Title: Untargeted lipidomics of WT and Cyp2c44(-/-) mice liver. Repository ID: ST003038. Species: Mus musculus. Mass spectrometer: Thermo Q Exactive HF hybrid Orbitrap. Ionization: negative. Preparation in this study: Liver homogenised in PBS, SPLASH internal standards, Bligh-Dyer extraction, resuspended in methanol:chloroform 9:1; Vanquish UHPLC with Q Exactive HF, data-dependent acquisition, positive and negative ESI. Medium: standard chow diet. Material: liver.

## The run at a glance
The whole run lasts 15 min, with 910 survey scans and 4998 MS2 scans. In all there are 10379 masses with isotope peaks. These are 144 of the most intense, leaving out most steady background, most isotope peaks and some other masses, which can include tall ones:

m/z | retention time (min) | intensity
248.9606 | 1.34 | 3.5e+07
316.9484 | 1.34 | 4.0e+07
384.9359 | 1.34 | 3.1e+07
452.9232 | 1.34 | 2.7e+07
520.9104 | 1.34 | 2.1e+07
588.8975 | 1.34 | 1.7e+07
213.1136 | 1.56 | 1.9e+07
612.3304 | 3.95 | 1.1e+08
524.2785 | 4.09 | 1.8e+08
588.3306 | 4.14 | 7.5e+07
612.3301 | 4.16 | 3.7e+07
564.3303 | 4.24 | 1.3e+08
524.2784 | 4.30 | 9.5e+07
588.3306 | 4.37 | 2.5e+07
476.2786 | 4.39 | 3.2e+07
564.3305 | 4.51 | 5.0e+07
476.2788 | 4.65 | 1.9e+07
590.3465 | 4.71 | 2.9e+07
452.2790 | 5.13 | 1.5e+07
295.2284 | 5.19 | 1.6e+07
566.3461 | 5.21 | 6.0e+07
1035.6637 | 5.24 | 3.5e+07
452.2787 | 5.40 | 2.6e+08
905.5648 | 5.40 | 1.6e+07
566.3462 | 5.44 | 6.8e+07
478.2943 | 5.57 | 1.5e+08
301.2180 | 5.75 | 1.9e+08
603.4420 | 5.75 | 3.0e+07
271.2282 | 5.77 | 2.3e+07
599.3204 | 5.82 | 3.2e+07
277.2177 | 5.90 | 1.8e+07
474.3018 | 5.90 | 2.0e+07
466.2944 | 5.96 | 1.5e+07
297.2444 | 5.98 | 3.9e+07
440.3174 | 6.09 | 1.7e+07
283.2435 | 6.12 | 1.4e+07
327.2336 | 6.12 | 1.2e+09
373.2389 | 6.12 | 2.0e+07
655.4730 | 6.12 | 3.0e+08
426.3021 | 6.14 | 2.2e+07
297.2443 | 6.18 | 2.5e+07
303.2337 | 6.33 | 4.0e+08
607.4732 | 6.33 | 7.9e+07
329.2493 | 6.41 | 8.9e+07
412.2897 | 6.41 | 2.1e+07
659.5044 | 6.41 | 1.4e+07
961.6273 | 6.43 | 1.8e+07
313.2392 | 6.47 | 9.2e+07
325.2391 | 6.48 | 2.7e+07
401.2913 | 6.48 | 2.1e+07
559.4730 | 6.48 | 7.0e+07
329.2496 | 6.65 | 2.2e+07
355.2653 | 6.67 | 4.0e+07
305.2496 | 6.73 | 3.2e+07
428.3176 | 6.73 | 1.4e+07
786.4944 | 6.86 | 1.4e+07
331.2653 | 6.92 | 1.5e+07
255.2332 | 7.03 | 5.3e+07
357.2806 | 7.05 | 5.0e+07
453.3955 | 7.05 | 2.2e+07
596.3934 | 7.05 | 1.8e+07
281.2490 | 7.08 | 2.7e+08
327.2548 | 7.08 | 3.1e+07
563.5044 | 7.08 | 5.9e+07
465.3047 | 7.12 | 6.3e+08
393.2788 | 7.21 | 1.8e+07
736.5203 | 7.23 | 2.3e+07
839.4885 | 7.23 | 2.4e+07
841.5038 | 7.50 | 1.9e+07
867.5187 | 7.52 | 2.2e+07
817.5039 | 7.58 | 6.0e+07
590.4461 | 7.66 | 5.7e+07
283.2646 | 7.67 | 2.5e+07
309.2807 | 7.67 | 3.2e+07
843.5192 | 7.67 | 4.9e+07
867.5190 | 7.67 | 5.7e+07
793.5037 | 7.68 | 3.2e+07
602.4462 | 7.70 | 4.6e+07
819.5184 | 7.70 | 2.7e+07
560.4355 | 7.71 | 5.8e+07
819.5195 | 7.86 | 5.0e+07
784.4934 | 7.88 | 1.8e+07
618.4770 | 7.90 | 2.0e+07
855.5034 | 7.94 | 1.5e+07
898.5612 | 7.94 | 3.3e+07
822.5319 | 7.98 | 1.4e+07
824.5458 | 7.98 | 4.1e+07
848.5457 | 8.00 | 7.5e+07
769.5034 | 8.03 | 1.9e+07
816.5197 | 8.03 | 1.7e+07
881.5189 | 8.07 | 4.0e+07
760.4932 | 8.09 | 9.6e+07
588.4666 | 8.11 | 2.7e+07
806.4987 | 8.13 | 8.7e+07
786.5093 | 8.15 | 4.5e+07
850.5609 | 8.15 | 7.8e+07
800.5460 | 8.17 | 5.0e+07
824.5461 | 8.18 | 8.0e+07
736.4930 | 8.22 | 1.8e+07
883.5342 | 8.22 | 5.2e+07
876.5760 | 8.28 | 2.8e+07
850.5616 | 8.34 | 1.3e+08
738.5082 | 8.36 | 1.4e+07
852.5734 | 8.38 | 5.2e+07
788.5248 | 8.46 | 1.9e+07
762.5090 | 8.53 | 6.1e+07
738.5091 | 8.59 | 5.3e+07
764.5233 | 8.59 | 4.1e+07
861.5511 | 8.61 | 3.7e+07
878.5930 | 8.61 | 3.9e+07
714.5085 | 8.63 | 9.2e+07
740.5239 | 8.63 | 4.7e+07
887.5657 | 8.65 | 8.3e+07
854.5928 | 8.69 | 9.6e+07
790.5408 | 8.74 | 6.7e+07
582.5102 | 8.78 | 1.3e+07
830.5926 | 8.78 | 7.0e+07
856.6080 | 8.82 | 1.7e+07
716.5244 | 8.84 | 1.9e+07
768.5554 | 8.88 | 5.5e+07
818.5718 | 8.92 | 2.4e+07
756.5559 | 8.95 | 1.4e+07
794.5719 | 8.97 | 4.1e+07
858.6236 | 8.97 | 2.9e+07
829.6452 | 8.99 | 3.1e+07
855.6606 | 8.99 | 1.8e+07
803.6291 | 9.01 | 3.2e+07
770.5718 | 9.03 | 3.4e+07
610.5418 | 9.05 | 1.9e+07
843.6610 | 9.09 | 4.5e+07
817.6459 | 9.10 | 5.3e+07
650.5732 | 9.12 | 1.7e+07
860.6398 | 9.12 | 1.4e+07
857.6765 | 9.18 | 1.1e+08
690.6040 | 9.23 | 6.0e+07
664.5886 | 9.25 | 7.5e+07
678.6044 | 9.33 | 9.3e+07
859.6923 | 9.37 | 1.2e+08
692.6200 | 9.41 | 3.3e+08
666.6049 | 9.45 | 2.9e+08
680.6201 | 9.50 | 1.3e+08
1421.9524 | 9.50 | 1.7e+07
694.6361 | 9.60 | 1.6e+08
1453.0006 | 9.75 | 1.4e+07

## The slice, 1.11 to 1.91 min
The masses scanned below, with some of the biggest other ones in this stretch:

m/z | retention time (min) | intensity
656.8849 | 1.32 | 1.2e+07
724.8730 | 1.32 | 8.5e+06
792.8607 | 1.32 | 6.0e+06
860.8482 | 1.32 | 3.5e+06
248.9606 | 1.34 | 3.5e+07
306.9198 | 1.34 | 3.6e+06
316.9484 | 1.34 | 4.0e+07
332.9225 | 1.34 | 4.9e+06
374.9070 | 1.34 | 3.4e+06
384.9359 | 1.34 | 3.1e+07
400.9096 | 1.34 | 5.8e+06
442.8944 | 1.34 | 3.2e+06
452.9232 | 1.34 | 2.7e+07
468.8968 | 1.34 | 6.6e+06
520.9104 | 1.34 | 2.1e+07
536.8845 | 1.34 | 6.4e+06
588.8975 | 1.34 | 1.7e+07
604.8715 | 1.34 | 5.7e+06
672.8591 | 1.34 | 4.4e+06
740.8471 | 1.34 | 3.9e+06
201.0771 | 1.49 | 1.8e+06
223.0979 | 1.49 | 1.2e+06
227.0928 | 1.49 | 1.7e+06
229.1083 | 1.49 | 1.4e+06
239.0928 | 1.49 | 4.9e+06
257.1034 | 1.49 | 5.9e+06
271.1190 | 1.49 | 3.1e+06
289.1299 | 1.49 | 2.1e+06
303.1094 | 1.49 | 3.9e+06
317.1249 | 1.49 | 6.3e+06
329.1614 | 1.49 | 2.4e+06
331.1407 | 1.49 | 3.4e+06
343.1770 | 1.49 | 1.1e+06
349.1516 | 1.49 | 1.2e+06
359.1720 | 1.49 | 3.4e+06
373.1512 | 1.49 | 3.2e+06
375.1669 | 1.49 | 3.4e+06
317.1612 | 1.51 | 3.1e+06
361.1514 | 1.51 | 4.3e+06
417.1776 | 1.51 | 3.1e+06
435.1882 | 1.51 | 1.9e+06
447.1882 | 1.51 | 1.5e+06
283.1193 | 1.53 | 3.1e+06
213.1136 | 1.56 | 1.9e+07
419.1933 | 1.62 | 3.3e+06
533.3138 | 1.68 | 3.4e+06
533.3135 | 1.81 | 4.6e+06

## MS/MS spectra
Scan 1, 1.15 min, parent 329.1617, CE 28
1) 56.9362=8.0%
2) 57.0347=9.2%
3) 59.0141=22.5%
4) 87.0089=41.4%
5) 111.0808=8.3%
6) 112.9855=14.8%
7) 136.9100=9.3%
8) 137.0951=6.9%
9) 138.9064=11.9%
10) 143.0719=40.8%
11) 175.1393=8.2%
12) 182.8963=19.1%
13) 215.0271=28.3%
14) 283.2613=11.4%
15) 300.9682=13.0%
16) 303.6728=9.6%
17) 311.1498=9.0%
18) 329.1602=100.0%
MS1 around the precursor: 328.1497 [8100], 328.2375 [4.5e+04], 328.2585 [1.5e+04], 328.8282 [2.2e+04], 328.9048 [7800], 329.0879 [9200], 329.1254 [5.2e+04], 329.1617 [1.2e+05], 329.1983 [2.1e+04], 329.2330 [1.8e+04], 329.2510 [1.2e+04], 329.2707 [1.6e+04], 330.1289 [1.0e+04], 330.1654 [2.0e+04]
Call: Best ion formula, uncertain: C16H25O7-. This ion alone may not settle the call. The spectrum may be mixed.

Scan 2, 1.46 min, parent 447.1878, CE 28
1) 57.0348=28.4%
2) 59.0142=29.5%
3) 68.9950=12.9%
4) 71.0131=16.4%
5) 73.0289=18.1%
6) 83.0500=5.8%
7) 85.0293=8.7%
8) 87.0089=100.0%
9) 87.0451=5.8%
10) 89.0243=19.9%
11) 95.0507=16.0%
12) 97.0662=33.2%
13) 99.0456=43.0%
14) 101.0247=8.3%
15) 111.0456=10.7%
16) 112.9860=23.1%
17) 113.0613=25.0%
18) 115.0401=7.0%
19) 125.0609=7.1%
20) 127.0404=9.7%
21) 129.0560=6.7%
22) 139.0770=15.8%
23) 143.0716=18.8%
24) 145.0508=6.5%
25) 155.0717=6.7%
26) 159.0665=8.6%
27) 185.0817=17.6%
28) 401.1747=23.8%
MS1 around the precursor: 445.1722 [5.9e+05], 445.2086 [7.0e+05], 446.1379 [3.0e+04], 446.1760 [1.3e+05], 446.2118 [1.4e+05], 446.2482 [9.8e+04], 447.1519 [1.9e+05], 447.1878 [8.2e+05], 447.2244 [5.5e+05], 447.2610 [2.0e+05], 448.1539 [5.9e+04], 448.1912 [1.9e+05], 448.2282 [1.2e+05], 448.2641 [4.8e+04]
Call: Best ion formula, uncertain: C20H31O11-. Confidence 0.90. The spectrum may be mixed.
Annotated peaks:
- m/z 185.0817 C9H13O4-
- m/z 159.0665 C7H11O4-
- m/z 155.0717 C8H11O3-
- m/z 145.0508 C6H9O4-
- m/z 143.0716 C7H11O3-
- m/z 139.0770 C8H11O2-
- m/z 129.0560 C6H9O3-
- m/z 127.0404 C6H7O3-
- m/z 125.0609 C7H9O2-
- m/z 115.0401 C5H7O3-
- m/z 113.0613 C6H9O2-
- m/z 111.0456 C6H7O2-
- m/z 101.0247 C4H5O3-
- m/z 99.0456 C5H7O2-
- m/z 97.0662 C6H9O-
- m/z 95.0507 C6H7O-
- m/z 89.0243 C3H5O3-
- m/z 87.0451 C4H7O2-
- m/z 87.0089 C3H3O3-
- m/z 85.0293 C4H5O2-
- m/z 83.0500 C5H7O-
- m/z 73.0289 C3H5O2-
- m/z 71.0131 C3H3O2-
- m/z 59.0142 C2H3O2-
- m/z 57.0348 C3H5O-

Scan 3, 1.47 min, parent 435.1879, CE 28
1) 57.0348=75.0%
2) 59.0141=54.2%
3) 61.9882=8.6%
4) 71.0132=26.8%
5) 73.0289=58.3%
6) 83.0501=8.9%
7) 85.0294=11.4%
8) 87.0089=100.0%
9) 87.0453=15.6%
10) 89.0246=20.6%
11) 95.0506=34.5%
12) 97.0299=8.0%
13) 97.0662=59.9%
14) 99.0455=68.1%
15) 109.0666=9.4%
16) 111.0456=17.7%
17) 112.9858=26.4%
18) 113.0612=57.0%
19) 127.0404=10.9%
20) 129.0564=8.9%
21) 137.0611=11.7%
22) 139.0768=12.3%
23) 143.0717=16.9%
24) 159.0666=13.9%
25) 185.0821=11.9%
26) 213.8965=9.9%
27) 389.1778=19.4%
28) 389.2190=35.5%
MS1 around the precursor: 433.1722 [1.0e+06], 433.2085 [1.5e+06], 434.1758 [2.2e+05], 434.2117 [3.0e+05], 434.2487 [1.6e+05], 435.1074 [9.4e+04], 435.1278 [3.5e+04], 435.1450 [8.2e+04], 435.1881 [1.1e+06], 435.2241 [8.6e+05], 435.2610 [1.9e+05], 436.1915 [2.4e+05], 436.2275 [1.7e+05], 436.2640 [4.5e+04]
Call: Composition C19H31O11-; not identified further. Confidence 0.93.
Annotated peaks:
- m/z 185.0821 C9H13O4-
- m/z 159.0666 C7H11O4-
- m/z 143.0717 C7H11O3-
- m/z 139.0768 C8H11O2-
- m/z 137.0611 C8H9O2-
- m/z 129.0564 C6H9O3-
- m/z 127.0404 C6H7O3-
- m/z 113.0612 C6H9O2-
- m/z 111.0456 C6H7O2-
- m/z 109.0666 C7H9O-
- m/z 99.0455 C5H7O2-
- m/z 97.0662 C6H9O-
- m/z 97.0299 C5H5O2-
- m/z 95.0506 C6H7O-
- m/z 89.0246 C3H5O3-
- m/z 87.0453 C4H7O2-
- m/z 87.0089 C3H3O3-
- m/z 85.0294 C4H5O2-
- m/z 83.0501 C5H7O-
- m/z 73.0289 C3H5O2-
- m/z 71.0132 C3H3O2-
- m/z 59.0141 C2H3O2-
- m/z 57.0348 C3H5O-

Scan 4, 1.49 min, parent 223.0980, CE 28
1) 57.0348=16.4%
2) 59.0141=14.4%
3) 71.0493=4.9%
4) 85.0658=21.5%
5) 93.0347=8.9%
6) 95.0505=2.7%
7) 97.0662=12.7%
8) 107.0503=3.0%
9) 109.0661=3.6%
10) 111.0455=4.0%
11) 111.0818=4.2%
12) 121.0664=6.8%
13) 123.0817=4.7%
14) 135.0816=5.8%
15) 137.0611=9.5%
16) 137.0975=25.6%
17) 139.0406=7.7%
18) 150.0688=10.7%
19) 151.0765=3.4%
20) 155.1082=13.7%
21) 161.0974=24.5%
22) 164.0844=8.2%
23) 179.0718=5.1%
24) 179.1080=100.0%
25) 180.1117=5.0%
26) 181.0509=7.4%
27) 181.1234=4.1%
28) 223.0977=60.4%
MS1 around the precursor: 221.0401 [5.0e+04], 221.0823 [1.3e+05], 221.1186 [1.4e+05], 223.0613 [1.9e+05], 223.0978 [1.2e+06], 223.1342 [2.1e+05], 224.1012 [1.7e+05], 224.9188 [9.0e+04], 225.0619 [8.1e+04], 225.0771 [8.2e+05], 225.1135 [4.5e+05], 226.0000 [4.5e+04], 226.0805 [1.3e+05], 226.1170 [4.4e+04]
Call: Likely formula C12H16O4 ([M-H]-, ion C12H15O4-). Confidence 0.99.
Annotated peaks:
- m/z 223.0977 precursor
- m/z 181.0509 C9H9O4-
- m/z 179.1080 C11H15O2-
- m/z 179.0718 C10H11O3-
- m/z 161.0974 C11H13O-
- m/z 150.0688 C9H10O2-•
- m/z 139.0406 C7H7O3-
- m/z 137.0975 C9H13O-
- m/z 137.0611 C8H9O2-
- m/z 135.0816 C9H11O-
- m/z 123.0817 C8H11O-
- m/z 121.0664 C8H9O-
- m/z 111.0818 C7H11O-
- m/z 111.0455 C6H7O2-
- m/z 97.0662 C6H9O-
- m/z 93.0347 C6H5O-
- m/z 85.0658 C5H9O-
- m/z 71.0493 C4H7O-
- m/z 59.0141 C2H3O2-
- m/z 57.0348 C3H5O-

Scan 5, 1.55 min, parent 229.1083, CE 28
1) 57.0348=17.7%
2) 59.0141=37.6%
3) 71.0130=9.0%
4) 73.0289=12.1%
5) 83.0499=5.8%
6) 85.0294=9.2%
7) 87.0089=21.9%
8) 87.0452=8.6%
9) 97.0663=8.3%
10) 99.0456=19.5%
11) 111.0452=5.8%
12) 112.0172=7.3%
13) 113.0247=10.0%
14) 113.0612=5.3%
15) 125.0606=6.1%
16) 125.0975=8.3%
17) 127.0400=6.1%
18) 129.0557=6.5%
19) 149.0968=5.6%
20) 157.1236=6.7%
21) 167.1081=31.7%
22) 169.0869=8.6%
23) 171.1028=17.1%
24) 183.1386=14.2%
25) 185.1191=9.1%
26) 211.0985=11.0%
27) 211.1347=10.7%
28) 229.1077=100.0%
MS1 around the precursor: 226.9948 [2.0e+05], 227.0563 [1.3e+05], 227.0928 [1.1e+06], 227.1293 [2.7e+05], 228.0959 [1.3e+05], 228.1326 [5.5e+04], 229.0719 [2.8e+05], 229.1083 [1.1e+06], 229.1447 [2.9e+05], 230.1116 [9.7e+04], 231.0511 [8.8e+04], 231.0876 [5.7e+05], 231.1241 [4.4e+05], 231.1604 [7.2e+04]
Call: Composition C11H17O5-; not identified further. Confidence 0.97.
Annotated peaks:
- m/z 229.1077 precursor
- m/z 211.0985 C11H15O4-
- m/z 185.1191 C10H17O3-
- m/z 171.1028 C9H15O3-
- m/z 169.0869 C9H13O3-
- m/z 167.1081 C10H15O2-
- m/z 157.1236 C9H17O2-
- m/z 149.0968 C10H13O-
- m/z 129.0557 C6H9O3-
- m/z 127.0400 C6H7O3-
- m/z 125.0975 C8H13O-
- m/z 125.0606 C7H9O2-
- m/z 113.0612 C6H9O2-
- m/z 113.0247 C5H5O3-
- m/z 112.0172 C5H4O3-•
- m/z 111.0452 C6H7O2-
- m/z 99.0456 C5H7O2-
- m/z 97.0663 C6H9O-
- m/z 87.0452 C4H7O2-
- m/z 87.0089 C3H3O3-
- m/z 85.0294 C4H5O2-
- m/z 83.0499 C5H7O-
- m/z 73.0289 C3H5O2-
- m/z 71.0130 C3H3O2-
- m/z 59.0141 C2H3O2-
- m/z 57.0348 C3H5O-

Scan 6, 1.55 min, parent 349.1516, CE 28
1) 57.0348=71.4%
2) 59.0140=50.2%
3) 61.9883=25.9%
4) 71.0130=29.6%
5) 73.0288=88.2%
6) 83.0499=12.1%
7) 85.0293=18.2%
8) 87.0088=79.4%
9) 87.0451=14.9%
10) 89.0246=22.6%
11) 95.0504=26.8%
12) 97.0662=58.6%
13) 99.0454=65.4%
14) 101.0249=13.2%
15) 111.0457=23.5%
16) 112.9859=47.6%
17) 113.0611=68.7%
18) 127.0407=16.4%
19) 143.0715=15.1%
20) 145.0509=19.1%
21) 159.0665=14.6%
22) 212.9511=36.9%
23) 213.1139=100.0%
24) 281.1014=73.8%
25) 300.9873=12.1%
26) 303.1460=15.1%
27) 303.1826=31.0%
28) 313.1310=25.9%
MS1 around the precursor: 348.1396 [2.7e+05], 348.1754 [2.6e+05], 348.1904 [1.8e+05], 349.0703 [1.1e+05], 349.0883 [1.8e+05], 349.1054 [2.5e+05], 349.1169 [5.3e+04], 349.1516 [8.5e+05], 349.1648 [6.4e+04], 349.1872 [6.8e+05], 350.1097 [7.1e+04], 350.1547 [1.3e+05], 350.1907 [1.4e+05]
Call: Best ion formula, uncertain: C15H25O9-. This ion alone may not settle the call. Confidence 0.51. The spectrum may be mixed.
Annotated peaks:
- m/z 303.1460 C14H23O7-
- m/z 213.1139 C11H17O4-
- m/z 159.0665 C7H11O4-
- m/z 145.0509 C6H9O4-
- m/z 143.0715 C7H11O3-
- m/z 127.0407 C6H7O3-
- m/z 113.0611 C6H9O2-
- m/z 111.0457 C6H7O2-
- m/z 101.0249 C4H5O3-
- m/z 99.0454 C5H7O2-
- m/z 97.0662 C6H9O-
- m/z 95.0504 C6H7O-
- m/z 89.0246 C3H5O3-
- m/z 87.0451 C4H7O2-
- m/z 87.0088 C3H3O3-
- m/z 85.0293 C4H5O2-
- m/z 83.0499 C5H7O-
- m/z 73.0288 C3H5O2-
- m/z 71.0130 C3H3O2-
- m/z 59.0140 C2H3O2-
- m/z 57.0348 C3H5O-

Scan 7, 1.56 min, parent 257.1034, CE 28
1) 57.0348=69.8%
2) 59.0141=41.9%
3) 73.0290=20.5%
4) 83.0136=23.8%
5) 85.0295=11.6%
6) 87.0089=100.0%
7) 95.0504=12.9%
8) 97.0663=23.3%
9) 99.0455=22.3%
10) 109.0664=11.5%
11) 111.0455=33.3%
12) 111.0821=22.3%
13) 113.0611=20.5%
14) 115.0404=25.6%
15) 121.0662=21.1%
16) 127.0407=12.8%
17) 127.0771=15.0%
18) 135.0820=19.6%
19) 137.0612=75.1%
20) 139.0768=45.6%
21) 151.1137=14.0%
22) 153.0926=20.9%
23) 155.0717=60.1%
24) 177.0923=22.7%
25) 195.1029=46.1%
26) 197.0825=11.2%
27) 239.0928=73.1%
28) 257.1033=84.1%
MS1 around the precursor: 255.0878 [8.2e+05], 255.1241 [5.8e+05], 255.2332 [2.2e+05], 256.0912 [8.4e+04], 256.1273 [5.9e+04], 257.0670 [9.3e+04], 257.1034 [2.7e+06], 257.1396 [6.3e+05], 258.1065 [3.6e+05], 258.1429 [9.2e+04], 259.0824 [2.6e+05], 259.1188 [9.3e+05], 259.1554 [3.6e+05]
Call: Composition C12H17O6-; not identified further. Confidence 1.00.
Annotated peaks:
- m/z 257.1033 precursor
- m/z 239.0928 C12H15O5-
- m/z 197.0825 C10H13O4-
- m/z 195.1029 C11H15O3-
- m/z 177.0923 C11H13O2-
- m/z 155.0717 C8H11O3-
- m/z 153.0926 C9H13O2-
- m/z 151.1137 C10H15O-
- m/z 139.0768 C8H11O2-
- m/z 137.0612 C8H9O2-
- m/z 135.0820 C9H11O-
- m/z 127.0771 C7H11O2-
- m/z 127.0407 C6H7O3-
- m/z 121.0662 C8H9O-
- m/z 115.0404 C5H7O3-
- m/z 113.0611 C6H9O2-
- m/z 111.0821 C7H11O-
- m/z 111.0455 C6H7O2-
- m/z 109.0664 C7H9O-
- m/z 99.0455 C5H7O2-
- m/z 97.0663 C6H9O-
- m/z 95.0504 C6H7O-
- m/z 87.0089 C3H3O3-
- m/z 85.0295 C4H5O2-
- m/z 83.0136 C4H3O2-
- m/z 73.0290 C3H5O2-
- m/z 59.0141 C2H3O2-
- m/z 57.0348 C3H5O-

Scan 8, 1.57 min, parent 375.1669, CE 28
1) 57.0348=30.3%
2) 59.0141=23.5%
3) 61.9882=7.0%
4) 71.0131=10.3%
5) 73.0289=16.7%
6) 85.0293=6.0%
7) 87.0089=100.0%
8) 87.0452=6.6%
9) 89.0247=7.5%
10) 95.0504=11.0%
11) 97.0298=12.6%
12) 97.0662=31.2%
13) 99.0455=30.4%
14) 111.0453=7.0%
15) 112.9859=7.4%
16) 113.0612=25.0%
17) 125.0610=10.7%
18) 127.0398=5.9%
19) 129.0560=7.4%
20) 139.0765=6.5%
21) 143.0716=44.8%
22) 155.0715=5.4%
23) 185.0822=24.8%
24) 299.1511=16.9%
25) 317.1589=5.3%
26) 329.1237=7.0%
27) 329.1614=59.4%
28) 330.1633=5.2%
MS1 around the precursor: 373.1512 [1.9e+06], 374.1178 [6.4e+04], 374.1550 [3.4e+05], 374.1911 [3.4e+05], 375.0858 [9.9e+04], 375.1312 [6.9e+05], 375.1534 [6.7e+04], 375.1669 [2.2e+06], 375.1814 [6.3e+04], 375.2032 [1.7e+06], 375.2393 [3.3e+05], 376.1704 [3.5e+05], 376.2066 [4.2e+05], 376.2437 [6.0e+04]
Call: Best ion formula, uncertain: C17H27O9-. Confidence 0.81. The spectrum may be mixed.
Annotated peaks:
- m/z 329.1614 C16H25O7-
- m/z 329.1237 C15H21O8-
- m/z 299.1511 C15H23O6-
- m/z 185.0822 C9H13O4-
- m/z 155.0715 C8H11O3-
- m/z 143.0716 C7H11O3-
- m/z 139.0765 C8H11O2-
- m/z 129.0560 C6H9O3-
- m/z 127.0398 C6H7O3-
- m/z 125.0610 C7H9O2-
- m/z 113.0612 C6H9O2-
- m/z 111.0453 C6H7O2-
- m/z 99.0455 C5H7O2-
- m/z 97.0662 C6H9O-
- m/z 97.0298 C5H5O2-
- m/z 95.0504 C6H7O-
- m/z 89.0247 C3H5O3-
- m/z 87.0452 C4H7O2-
- m/z 87.0089 C3H3O3-
- m/z 85.0293 C4H5O2-
- m/z 73.0289 C3H5O2-
- m/z 71.0131 C3H3O2-
- m/z 59.0141 C2H3O2-
- m/z 57.0348 C3H5O-

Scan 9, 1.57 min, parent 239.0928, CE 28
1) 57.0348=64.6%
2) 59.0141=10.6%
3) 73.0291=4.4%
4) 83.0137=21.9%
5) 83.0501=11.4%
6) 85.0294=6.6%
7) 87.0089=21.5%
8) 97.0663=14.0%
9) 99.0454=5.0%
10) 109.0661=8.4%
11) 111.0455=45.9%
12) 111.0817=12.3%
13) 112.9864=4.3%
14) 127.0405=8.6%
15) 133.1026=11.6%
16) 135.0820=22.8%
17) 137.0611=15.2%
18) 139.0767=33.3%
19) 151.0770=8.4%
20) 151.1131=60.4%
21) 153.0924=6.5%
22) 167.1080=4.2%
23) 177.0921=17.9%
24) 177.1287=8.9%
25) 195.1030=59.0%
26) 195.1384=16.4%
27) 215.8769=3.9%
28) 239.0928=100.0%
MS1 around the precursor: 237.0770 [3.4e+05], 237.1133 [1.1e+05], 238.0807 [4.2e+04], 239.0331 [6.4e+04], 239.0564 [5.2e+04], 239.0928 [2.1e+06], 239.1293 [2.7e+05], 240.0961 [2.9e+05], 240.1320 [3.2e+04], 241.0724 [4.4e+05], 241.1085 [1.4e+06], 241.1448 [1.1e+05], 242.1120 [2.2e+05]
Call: Comes out with scan 7, and the two masses fit one molecule, C12H18O6, as [M-H]- there and [M-H-H2O]- here. That would make the ion C12H15O5-.
Annotated peaks:
- m/z 239.0928 precursor
- m/z 195.1030 C11H15O3-
- m/z 177.0921 C11H13O2-
- m/z 167.1080 C10H15O2-
- m/z 153.0924 C9H13O2-
- m/z 151.1131 C10H15O-
- m/z 151.0770 C9H11O2-
- m/z 139.0767 C8H11O2-
- m/z 137.0611 C8H9O2-
- m/z 135.0820 C9H11O-
- m/z 133.1026 C10H13-
- m/z 127.0405 C6H7O3-
- m/z 111.0817 C7H11O-
- m/z 111.0455 C6H7O2-
- m/z 109.0661 C7H9O-
- m/z 99.0454 C5H7O2-
- m/z 97.0663 C6H9O-
- m/z 87.0089 C3H3O3-
- m/z 85.0294 C4H5O2-
- m/z 83.0501 C5H7O-
- m/z 83.0137 C4H3O2-
- m/z 73.0291 C3H5O2-
- m/z 59.0141 C2H3O2-
- m/z 57.0348 C3H5O-

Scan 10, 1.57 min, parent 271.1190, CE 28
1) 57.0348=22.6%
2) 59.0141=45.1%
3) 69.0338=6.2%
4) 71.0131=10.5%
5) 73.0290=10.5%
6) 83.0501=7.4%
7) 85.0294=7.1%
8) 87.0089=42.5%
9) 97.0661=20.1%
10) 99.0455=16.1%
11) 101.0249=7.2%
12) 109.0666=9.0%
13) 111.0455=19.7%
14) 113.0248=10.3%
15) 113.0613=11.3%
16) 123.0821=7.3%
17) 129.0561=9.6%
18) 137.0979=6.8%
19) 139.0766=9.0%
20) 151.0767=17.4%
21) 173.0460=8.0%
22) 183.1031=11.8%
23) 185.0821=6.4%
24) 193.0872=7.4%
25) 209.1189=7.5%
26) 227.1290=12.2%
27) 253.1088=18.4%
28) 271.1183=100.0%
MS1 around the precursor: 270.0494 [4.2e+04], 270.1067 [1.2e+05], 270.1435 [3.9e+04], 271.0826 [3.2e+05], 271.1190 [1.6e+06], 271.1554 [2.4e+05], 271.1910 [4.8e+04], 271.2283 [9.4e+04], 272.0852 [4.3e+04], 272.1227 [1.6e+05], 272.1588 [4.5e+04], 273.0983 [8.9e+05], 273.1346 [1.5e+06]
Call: Composition C13H19O6-; not identified further. Confidence 0.98.
Annotated peaks:
- m/z 271.1183 precursor
- m/z 253.1088 C13H17O5-
- m/z 227.1290 C12H19O4-
- m/z 209.1189 C12H17O3-
- m/z 193.0872 C11H13O3-
- m/z 185.0821 C9H13O4-
- m/z 183.1031 C10H15O3-
- m/z 173.0460 C7H9O5-
- m/z 151.0767 C9H11O2-
- m/z 139.0766 C8H11O2-
- m/z 137.0979 C9H13O-
- m/z 129.0561 C6H9O3-
- m/z 123.0821 C8H11O-
- m/z 113.0613 C6H9O2-
- m/z 113.0248 C5H5O3-
- m/z 111.0455 C6H7O2-
- m/z 109.0666 C7H9O-
- m/z 101.0249 C4H5O3-
- m/z 99.0455 C5H7O2-
- m/z 97.0661 C6H9O-
- m/z 87.0089 C3H3O3-
- m/z 85.0294 C4H5O2-
- m/z 83.0501 C5H7O-
- m/z 73.0290 C3H5O2-
- m/z 71.0131 C3H3O2-
- m/z 69.0338 C4H5O-
- m/z 59.0141 C2H3O2-
- m/z 57.0348 C3H5O-

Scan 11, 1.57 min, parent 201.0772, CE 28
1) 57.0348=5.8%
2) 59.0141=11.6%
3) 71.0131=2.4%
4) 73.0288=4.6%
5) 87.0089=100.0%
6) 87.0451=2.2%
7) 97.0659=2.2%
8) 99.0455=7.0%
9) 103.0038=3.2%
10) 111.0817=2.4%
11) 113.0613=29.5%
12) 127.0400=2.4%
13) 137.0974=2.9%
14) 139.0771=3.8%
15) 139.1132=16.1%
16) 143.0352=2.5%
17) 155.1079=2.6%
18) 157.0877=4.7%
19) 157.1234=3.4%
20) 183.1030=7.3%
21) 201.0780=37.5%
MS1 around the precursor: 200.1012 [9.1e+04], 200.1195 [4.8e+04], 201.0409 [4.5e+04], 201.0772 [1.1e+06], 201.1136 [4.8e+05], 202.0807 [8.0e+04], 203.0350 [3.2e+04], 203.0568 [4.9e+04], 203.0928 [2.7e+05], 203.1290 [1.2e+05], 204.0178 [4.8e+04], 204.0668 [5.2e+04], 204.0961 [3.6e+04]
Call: Best ion formula, uncertain: C9H13O5-. Confidence 0.85.
Annotated peaks:
- m/z 201.0780 precursor
- m/z 157.0877 C8H13O3-
- m/z 113.0613 C6H9O2-
- m/z 99.0455 C5H7O2-
- m/z 87.0089 C3H3O3-
- m/z 73.0288 C3H5O2-
- m/z 59.0141 C2H3O2-
- m/z 57.0348 C3H5O-

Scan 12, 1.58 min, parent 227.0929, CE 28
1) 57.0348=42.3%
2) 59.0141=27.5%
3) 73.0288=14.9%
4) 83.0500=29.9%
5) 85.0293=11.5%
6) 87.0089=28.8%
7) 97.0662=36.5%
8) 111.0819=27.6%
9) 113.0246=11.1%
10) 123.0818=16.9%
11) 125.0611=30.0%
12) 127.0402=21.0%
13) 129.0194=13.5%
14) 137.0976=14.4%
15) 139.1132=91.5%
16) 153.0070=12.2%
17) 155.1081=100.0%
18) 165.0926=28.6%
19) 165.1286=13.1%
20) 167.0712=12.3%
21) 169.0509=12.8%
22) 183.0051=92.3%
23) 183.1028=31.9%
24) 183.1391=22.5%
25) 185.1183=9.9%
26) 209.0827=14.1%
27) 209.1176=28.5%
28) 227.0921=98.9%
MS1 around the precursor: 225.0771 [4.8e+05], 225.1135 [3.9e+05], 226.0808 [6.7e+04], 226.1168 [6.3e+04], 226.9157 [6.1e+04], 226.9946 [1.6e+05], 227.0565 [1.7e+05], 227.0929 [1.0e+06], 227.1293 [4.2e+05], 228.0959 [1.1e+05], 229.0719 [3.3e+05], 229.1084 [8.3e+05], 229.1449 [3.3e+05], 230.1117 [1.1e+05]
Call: Composition C11H15O5-; not identified further. Confidence 1.00.
Annotated peaks:
- m/z 227.0921 precursor
- m/z 209.0827 C11H13O4-
- m/z 183.1028 C10H15O3-
- m/z 169.0509 C8H9O4-
- m/z 167.0712 C9H11O3-
- m/z 165.0926 C10H13O2-
- m/z 155.1081 C9H15O2-
- m/z 139.1132 C9H15O-
- m/z 137.0976 C9H13O-
- m/z 129.0194 C5H5O4-
- m/z 127.0402 C6H7O3-
- m/z 125.0611 C7H9O2-
- m/z 123.0818 C8H11O-
- m/z 113.0246 C5H5O3-
- m/z 111.0819 C7H11O-
- m/z 97.0662 C6H9O-
- m/z 87.0089 C3H3O3-
- m/z 85.0293 C4H5O2-
- m/z 83.0500 C5H7O-
- m/z 73.0288 C3H5O2-
- m/z 59.0141 C2H3O2-
- m/z 57.0348 C3H5O-

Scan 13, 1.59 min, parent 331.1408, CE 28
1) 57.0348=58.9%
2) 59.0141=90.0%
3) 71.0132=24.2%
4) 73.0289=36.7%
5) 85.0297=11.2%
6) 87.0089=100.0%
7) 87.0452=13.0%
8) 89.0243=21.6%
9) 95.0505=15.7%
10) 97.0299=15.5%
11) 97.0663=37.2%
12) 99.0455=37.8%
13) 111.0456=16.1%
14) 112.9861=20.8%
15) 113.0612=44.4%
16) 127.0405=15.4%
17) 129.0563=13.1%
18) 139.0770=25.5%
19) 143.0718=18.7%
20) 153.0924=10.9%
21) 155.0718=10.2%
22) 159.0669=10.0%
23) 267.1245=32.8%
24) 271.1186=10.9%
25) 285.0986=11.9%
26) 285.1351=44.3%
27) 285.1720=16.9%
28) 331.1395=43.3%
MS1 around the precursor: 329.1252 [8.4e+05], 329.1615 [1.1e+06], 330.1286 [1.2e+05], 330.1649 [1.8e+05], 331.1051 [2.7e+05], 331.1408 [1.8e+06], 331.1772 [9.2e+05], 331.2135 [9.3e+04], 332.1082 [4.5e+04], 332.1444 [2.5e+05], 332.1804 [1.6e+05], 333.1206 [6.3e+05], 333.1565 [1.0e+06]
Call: Composition C15H23O8-; not identified further. Confidence 1.00.
Annotated peaks:
- m/z 331.1395 precursor
- m/z 285.1351 C14H21O6-
- m/z 285.0986 C13H17O7-
- m/z 271.1186 C13H19O6-
- m/z 267.1245 C14H19O5-
- m/z 159.0669 C7H11O4-
- m/z 155.0718 C8H11O3-
- m/z 153.0924 C9H13O2-
- m/z 143.0718 C7H11O3-
- m/z 139.0770 C8H11O2-
- m/z 129.0563 C6H9O3-
- m/z 127.0405 C6H7O3-
- m/z 113.0612 C6H9O2-
- m/z 111.0456 C6H7O2-
- m/z 99.0455 C5H7O2-
- m/z 97.0663 C6H9O-
- m/z 97.0299 C5H5O2-
- m/z 95.0505 C6H7O-
- m/z 89.0243 C3H5O3-
- m/z 87.0452 C4H7O2-
- m/z 87.0089 C3H3O3-
- m/z 85.0297 C4H5O2-
- m/z 73.0289 C3H5O2-
- m/z 71.0132 C3H3O2-
- m/z 59.0141 C2H3O2-
- m/z 57.0348 C3H5O-

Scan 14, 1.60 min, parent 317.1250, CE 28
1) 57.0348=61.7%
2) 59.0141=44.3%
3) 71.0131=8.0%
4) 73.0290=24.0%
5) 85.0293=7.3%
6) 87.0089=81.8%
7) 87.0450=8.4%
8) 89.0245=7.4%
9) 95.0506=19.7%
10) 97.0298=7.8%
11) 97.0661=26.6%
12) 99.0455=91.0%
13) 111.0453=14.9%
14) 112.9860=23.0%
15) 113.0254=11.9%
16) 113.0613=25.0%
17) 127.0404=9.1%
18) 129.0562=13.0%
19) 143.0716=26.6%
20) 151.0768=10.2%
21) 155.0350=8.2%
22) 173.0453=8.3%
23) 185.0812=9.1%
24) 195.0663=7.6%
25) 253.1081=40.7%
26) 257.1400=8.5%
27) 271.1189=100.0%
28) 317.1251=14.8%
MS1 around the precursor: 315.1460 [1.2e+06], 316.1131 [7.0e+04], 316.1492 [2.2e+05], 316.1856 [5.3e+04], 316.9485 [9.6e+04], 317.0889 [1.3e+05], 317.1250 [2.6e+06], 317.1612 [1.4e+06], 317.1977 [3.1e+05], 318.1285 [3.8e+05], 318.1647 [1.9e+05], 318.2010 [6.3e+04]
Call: Elutes with scan 13, and together they fit one molecule, C13H20O6, as [M+CH3COO]- there and [M+HCOO]- here. That would make the ion C14H21O8-.
Annotated peaks:
- m/z 317.1251 precursor
- m/z 271.1189 C13H19O6-
- m/z 253.1081 C13H17O5-
- m/z 195.0663 C10H11O4-
- m/z 173.0453 C7H9O5-
- m/z 155.0350 C7H7O4-
- m/z 151.0768 C9H11O2-
- m/z 143.0716 C7H11O3-
- m/z 129.0562 C6H9O3-
- m/z 127.0404 C6H7O3-
- m/z 113.0613 C6H9O2-
- m/z 113.0254 C5H5O3-
- m/z 111.0453 C6H7O2-
- m/z 99.0455 C5H7O2-
- m/z 97.0661 C6H9O-
- m/z 97.0298 C5H5O2-
- m/z 95.0506 C6H7O-
- m/z 89.0245 C3H5O3-
- m/z 87.0450 C4H7O2-
- m/z 87.0089 C3H3O3-
- m/z 85.0293 C4H5O2-
- m/z 73.0290 C3H5O2-
- m/z 71.0131 C3H3O2-
- m/z 59.0141 C2H3O2-
- m/z 57.0348 C3H5O-

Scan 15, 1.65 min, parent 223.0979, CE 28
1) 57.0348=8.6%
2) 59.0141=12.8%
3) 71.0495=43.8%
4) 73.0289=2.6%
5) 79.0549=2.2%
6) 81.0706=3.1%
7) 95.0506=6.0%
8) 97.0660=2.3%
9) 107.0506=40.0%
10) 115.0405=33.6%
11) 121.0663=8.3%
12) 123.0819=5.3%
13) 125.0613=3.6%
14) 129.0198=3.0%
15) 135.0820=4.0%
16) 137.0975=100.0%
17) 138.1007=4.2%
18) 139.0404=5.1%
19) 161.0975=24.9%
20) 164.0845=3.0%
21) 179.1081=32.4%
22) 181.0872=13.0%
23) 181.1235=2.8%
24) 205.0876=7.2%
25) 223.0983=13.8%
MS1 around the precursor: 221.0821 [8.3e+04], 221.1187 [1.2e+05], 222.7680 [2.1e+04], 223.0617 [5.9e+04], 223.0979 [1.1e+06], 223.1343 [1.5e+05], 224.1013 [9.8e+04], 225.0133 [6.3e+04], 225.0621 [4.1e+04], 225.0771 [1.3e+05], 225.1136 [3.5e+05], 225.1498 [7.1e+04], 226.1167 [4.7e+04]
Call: Likely formula C12H16O4 ([M-H]-, ion C12H15O4-). Confidence 1.00.
Annotated peaks:
- m/z 223.0983 precursor
- m/z 205.0876 C12H13O3-
- m/z 181.0872 C10H13O3-
- m/z 179.1081 C11H15O2-
- m/z 161.0975 C11H13O-
- m/z 139.0404 C7H7O3-
- m/z 137.0975 C9H13O-
- m/z 123.0819 C8H11O-
- m/z 121.0663 C8H9O-
- m/z 115.0405 C5H7O3-
- m/z 107.0506 C7H7O-
- m/z 95.0506 C6H7O-
- m/z 71.0495 C4H7O-
- m/z 59.0141 C2H3O2-
- m/z 57.0348 C3H5O-

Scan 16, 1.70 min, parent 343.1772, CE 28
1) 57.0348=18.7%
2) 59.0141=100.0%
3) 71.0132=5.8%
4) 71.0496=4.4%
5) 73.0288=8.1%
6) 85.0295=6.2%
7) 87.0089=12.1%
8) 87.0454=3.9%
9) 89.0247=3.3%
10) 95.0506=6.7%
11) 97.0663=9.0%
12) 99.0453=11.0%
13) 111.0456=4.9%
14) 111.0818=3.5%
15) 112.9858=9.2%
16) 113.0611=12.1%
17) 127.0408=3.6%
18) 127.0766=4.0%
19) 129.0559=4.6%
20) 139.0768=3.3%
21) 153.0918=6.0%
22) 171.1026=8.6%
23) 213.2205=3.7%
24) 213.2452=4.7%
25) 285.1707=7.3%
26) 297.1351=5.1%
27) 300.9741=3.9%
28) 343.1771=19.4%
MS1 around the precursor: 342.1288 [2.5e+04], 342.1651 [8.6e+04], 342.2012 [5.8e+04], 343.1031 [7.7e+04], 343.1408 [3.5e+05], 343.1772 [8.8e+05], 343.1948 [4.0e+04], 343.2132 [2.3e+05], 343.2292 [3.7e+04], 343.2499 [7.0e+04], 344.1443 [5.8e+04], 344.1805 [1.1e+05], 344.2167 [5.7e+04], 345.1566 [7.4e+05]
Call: Composition C17H27O7-; not identified further. This ion alone may not settle the call. Confidence 0.94.
Annotated peaks:
- m/z 343.1771 precursor
- m/z 297.1351 C15H21O6-
- m/z 285.1707 C15H25O5-
- m/z 171.1026 C9H15O3-
- m/z 153.0918 C9H13O2-
- m/z 129.0559 C6H9O3-
- m/z 127.0766 C7H11O2-
- m/z 113.0611 C6H9O2-
- m/z 111.0456 C6H7O2-
- m/z 99.0453 C5H7O2-
- m/z 97.0663 C6H9O-
- m/z 95.0506 C6H7O-
- m/z 87.0089 C3H3O3-
- m/z 85.0295 C4H5O2-
- m/z 73.0288 C3H5O2-
- m/z 71.0496 C4H7O-
- m/z 71.0132 C3H3O2-
- m/z 59.0141 C2H3O2-
- m/z 57.0348 C3H5O-

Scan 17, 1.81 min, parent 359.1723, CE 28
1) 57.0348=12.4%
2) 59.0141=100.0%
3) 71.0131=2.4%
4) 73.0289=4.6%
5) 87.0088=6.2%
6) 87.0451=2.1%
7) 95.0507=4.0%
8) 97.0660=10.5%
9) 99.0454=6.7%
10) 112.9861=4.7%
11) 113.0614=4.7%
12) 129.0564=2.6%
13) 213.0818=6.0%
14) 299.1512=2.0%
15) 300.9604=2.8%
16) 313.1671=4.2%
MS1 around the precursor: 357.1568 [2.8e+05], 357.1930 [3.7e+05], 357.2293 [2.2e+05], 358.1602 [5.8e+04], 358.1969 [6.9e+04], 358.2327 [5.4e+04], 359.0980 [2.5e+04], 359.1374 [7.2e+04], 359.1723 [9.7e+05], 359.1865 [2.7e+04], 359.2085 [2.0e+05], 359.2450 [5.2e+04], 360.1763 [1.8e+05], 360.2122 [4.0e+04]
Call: Composition C17H27O8-; not identified further. Confidence 0.99.
Annotated peaks:
- m/z 313.1671 C16H25O6-
- m/z 113.0614 C6H9O2-
- m/z 99.0454 C5H7O2-
- m/z 97.0660 C6H9O-
- m/z 87.0088 C3H3O3-
- m/z 73.0289 C3H5O2-
- m/z 59.0141 C2H3O2-
- m/z 57.0348 C3H5O-

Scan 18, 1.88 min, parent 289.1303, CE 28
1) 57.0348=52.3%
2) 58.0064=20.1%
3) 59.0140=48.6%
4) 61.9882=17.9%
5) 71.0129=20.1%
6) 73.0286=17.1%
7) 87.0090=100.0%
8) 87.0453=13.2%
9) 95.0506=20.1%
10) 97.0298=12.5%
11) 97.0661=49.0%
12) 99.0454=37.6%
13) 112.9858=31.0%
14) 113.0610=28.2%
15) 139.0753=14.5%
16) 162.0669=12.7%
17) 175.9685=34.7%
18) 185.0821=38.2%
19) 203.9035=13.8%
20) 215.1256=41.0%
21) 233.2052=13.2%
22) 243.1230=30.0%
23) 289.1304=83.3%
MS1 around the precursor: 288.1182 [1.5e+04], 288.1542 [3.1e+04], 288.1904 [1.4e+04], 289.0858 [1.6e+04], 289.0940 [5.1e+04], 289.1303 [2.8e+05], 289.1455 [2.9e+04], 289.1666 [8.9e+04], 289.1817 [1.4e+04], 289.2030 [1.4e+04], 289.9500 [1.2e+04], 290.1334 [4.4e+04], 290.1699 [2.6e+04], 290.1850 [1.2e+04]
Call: Best ion formula, uncertain: C13H21O7-. Confidence 0.73.
Annotated peaks:
- m/z 289.1304 precursor
- m/z 185.0821 C9H13O4-
- m/z 113.0610 C6H9O2-
- m/z 99.0454 C5H7O2-
- m/z 97.0661 C6H9O-
- m/z 97.0298 C5H5O2-
- m/z 95.0506 C6H7O-
- m/z 87.0453 C4H7O2-
- m/z 87.0090 C3H3O3-
- m/z 73.0286 C3H5O2-
- m/z 59.0140 C2H3O2-
- m/z 57.0348 C3H5O-

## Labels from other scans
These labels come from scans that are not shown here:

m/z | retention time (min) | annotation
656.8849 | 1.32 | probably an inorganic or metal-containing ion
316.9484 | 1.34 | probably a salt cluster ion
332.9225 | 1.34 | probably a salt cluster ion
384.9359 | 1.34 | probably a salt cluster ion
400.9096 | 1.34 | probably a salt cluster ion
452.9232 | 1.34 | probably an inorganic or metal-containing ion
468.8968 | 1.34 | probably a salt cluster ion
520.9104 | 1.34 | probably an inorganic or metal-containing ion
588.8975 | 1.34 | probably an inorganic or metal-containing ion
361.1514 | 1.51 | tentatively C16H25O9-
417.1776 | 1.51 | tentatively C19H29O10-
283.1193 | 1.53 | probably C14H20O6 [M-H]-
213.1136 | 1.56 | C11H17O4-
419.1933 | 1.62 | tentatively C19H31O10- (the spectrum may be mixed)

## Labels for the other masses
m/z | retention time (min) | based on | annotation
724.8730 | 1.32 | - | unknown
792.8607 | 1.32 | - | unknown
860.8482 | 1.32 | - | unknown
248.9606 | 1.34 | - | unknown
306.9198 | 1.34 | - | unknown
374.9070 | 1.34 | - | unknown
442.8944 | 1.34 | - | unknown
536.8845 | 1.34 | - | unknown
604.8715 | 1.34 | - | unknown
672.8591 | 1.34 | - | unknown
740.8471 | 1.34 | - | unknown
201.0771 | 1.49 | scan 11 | tentatively C9H13O5-
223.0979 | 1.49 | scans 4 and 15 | probably C12H16O4 [M-H]-
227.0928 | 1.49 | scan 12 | C11H15O5-
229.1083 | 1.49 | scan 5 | C11H17O5-
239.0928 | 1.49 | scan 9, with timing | probably [M-H-H2O]- of the molecule that gives 257.1034 (C12H18O6)
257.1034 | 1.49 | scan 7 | C12H17O6-, which with 303.1094 and 239.0928 fits [M-H]- of C12H18O6
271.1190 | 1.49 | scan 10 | C13H19O6-
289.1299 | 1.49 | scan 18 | tentatively C13H21O7-
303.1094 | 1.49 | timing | probably [M+HCOO]- of the molecule that gives 257.1034 (C12H18O6)
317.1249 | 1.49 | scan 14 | C14H21O8-
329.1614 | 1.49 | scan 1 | tentatively C16H25O7- (the spectrum may be mixed)
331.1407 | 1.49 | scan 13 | C15H23O8-
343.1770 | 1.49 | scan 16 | probably C17H27O7-
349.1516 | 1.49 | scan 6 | tentatively C15H25O9- (the spectrum may be mixed)
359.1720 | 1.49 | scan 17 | C17H27O8-
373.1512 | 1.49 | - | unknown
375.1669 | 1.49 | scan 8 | tentatively C17H27O9- (the spectrum may be mixed)
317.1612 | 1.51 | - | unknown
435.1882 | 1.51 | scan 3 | C19H31O11-
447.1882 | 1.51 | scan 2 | tentatively C20H31O11- (the spectrum may be mixed)
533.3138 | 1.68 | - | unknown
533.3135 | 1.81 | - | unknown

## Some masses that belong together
- At 1.49 min, 3 masses probably come from one molecule, C12H18O6: 257.1034 [M-H]-, 303.1094 [M+HCOO]- and 239.0928 [M-H-H2O]-.